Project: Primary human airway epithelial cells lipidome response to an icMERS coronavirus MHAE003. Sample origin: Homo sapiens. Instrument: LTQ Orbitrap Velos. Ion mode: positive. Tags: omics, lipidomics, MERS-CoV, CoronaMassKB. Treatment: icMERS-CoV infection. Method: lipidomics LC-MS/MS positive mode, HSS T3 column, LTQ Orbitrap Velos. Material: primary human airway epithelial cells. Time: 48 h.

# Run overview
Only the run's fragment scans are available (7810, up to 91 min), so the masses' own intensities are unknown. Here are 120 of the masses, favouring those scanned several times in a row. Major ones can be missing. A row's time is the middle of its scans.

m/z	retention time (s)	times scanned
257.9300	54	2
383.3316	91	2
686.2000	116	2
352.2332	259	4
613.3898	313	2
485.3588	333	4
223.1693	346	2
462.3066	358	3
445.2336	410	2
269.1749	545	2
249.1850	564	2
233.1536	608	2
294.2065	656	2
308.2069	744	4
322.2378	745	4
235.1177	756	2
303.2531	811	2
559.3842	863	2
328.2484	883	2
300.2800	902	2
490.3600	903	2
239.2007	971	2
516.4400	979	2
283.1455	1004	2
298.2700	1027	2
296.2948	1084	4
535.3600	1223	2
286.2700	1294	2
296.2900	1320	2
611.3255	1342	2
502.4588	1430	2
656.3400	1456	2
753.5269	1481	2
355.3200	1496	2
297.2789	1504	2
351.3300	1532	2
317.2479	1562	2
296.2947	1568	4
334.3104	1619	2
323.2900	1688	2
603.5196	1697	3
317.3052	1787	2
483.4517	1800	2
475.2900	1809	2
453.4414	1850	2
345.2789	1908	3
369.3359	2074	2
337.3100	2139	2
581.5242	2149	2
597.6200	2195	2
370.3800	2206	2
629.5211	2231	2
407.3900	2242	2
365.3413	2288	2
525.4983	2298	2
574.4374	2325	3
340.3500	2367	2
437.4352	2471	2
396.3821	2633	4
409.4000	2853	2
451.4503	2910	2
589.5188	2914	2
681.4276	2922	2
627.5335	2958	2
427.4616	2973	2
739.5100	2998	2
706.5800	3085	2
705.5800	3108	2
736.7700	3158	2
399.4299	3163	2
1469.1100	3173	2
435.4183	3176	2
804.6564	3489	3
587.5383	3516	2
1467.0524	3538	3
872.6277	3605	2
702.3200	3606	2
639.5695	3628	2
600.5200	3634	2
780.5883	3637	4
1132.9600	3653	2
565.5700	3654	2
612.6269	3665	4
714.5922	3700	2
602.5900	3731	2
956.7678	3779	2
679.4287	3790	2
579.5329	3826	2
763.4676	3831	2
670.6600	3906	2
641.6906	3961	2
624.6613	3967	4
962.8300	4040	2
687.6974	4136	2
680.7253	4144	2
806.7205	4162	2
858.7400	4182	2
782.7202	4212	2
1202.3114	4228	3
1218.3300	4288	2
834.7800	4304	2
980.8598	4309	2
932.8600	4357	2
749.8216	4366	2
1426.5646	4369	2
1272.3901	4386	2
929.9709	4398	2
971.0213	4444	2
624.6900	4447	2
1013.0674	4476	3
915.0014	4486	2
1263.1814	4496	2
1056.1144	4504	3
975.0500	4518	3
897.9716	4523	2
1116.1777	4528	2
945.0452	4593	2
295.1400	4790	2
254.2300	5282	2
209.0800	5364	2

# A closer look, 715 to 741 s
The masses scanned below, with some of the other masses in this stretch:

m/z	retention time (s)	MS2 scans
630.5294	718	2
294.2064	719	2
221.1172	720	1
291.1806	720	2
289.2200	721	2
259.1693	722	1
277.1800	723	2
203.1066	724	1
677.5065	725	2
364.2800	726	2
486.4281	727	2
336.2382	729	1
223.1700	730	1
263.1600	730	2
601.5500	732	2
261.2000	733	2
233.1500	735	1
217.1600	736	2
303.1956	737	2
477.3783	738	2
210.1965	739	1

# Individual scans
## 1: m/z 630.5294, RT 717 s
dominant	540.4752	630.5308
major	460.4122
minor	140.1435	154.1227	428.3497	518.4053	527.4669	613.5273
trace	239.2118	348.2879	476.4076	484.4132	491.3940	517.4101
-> Reads as inorganic or metal-containing ion. This scan alone may not settle the call.

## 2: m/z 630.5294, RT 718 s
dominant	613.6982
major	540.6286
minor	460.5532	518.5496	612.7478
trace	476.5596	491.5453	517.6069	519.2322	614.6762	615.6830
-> Reads as inorganic or metal-containing ion. This scan alone may not settle the call.

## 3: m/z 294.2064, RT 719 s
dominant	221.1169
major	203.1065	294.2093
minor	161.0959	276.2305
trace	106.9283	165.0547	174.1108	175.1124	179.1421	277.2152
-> Ion formula C17H28NO3+; adduct and structure open. Likely class: Benzene and substituted derivatives.
Assigned peaks: 161.0959 C11H13O+; 175.1124 C12H15O+; 221.1169 C13H17O3+ (C4H11N lost); 294.2093 C17H28NO3+ (precursor)

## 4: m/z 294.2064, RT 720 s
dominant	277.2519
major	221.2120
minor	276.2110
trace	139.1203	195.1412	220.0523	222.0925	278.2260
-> C17H28NO3+; most likely C17H27NO3 as [M+H]+. No structure assigned. Some main peaks are unassigned, so the spectrum may be mixed.

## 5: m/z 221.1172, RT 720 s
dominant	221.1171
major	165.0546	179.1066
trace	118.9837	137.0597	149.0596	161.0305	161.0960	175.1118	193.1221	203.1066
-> Ion formula C13H17O3+; adduct and structure open.
Assigned peaks: 165.0546 C9H9O3+ (C4H8 lost); 179.1066 C11H15O2+ (C2H2O lost); 193.1221 C12H17O2+ (CO lost); 203.1066 C13H15O2+ (H2O lost); 221.1171 C13H17O3+ (precursor)

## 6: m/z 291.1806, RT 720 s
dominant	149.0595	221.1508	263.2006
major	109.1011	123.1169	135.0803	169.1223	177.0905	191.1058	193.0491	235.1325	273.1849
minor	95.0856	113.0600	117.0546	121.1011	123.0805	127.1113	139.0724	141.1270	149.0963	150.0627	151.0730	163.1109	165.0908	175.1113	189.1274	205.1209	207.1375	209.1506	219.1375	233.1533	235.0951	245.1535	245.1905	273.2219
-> Small ions: 123.1169 C9H15+, 117.0546 C5H9O3+, 109.1011 C8H13+, 95.0856 C7H11+.

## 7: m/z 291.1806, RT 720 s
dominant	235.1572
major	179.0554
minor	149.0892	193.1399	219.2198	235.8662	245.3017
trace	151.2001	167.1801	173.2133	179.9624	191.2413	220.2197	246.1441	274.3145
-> Formula candidates: C15H23N4O2+, score 0.10.

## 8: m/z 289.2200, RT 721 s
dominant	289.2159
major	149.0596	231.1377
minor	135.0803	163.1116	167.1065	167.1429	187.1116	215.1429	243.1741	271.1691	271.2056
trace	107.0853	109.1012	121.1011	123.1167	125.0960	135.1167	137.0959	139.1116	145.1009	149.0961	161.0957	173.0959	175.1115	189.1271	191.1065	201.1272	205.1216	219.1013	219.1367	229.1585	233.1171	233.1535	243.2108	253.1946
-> No confident match or formula.

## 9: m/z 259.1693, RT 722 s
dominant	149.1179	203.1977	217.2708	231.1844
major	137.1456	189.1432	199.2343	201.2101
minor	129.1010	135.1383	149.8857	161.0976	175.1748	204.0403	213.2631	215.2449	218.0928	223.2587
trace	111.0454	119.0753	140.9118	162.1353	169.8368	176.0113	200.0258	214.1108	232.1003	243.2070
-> Ion formula C17H23O2+; adduct and structure open. Another ion of the same compound would help confirm this. Some main peaks are unassigned, so the spectrum may be mixed.

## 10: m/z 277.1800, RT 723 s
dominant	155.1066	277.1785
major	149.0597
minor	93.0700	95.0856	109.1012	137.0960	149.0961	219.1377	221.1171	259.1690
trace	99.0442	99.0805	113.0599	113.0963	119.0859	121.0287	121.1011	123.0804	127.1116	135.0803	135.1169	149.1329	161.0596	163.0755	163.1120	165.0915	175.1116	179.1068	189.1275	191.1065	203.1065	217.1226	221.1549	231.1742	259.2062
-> Ion formula C17H25O3+; adduct and structure open.
Assigned peaks: 93.0700 C7H9+; 95.0856 C7H11+; 109.1012 C8H13+; 113.0599 C6H9O2+; 137.0960 C9H13O+; 149.0597 C9H9O2+; 149.0961 C10H13O+; 155.1066 C9H15O2+; 203.1065 C13H15O2+ (C4H10O lost); 219.1377 C14H19O2+ (C3H6O lost); 221.1171 C13H17O3+ (C4H8 lost); 259.1690 C17H23O2+ (H2O lost); 277.1785 C17H25O3+ (precursor)

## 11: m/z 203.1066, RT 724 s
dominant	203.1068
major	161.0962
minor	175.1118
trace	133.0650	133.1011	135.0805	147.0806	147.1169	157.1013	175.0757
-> Ion formula C13H15O2+; adduct and structure open.
Assigned peaks: 161.0962 C11H13O+ (C2H2O lost); 175.1118 C12H15O+ (CO lost); 203.1068 C13H15O2+ (precursor)

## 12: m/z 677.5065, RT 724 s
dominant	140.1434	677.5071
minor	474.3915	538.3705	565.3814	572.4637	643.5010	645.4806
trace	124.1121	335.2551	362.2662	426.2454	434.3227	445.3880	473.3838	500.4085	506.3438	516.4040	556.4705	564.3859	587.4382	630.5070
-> Ion formula probably C37H74O8P+. This scan alone may not settle the call.

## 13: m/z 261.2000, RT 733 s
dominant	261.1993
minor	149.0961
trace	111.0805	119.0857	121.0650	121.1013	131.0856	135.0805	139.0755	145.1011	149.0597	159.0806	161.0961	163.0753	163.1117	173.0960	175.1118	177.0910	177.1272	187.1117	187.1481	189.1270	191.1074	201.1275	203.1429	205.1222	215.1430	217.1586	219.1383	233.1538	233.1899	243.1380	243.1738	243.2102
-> Unassigned.

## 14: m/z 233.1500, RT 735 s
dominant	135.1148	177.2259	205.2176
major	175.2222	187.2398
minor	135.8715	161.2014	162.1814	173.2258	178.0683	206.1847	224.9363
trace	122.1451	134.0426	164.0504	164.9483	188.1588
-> Ion formula probably C13H22NaO2+. Another ion of the same compound would help confirm this. Some main peaks are unassigned, so the spectrum may be mixed.

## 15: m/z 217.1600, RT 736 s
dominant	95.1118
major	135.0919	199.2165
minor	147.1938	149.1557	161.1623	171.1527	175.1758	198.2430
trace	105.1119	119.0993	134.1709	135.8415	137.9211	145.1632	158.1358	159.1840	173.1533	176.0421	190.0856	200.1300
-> Ion formula probably C15H21O+. This scan alone may not settle the call. Some main peaks are unassigned, so the spectrum may be mixed.

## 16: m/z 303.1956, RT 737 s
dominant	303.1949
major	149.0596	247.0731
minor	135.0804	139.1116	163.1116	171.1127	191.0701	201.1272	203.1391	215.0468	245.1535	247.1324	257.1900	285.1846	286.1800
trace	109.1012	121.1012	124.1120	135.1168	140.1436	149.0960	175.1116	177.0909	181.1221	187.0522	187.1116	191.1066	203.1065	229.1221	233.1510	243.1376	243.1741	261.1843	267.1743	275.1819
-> C19H27O3+; most likely C19H26O3 as [M+H]+. No structure assigned.
Assigned peaks: 109.1012 C8H13+; 121.1012 C9H13+; 135.0804 C9H11O+; 135.1168 C10H15+; 139.1116 C9H15O+; 149.0596 C9H9O2+; 149.0960 C10H13O+; 163.1116 C11H15O+; 175.1116 C12H15O+; 177.0909 C11H13O2+; 181.1221 C11H17O2+; 187.1116 C13H15O+; 191.0701 C11H11O3+; 191.1066 C12H15O2+; 201.1272 C14H17O+; 203.1065 C13H15O2+; 229.1221 C15H17O2+ (C4H10O lost); 243.1376 C16H19O2+ (C3H8O lost); 243.1741 C17H23O+ (C2H4O2 lost); 245.1535 C16H21O2+ (C3H6O lost); 247.1324 C15H19O3+ (C4H8 lost); 257.1900 C18H25O+ (CH2O2 lost); 261.1843 C17H25O2+ (C2H2O lost); 267.1743 C19H23O+ (2 H2O lost); 285.1846 C19H25O2+ (H2O lost); 303.1949 C19H27O3+ (precursor)

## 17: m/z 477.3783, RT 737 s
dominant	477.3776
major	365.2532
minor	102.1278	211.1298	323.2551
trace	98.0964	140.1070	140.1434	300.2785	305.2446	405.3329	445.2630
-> Small ions: 102.1278 C6H16N+. Formula candidates: C27H49N4O3+, score 0.30.

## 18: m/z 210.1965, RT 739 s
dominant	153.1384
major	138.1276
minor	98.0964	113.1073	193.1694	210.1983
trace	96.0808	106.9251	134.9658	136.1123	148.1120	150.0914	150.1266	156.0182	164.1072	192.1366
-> C12H24N3+; most likely C12H23N3 as [M+H]+. No structure assigned.
Assigned peaks: 96.0808 C6H10N+; 98.0964 C6H12N+; 113.1073 C6H13N2+ (C6H11N lost); 138.1276 C9H16N+ (C3H8N2 lost); 153.1384 C9H17N2+ (C3H7N lost); 193.1694 C12H21N2+ (NH3 lost); 210.1983 C12H24N3+ (precursor)

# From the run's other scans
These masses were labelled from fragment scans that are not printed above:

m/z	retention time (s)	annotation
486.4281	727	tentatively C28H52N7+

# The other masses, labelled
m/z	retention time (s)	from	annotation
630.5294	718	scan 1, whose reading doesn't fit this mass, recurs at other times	unassigned (perhaps background, or a peak's tail)
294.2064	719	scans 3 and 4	probably C17H27NO3 [M+H]+ (the spectrum may be mixed)
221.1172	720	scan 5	C13H17O3+
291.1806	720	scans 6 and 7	unassigned
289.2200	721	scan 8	unassigned
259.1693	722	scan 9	probably C17H23O2+ (the spectrum may be mixed)
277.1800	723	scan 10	C17H25O3+
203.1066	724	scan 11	C13H15O2+
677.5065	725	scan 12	tentatively C37H74O8P+
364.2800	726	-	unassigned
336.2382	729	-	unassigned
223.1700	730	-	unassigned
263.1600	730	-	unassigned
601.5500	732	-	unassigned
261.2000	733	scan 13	unassigned
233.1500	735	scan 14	tentatively C13H22NaO2+ (the spectrum may be mixed)
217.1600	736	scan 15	tentatively C15H21O+ (the spectrum may be mixed)
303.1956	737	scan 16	probably C19H26O3 [M+H]+
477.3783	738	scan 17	unassigned
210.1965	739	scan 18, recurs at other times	probably C12H23N3 [M+H]+ (perhaps background, or a peak's tail)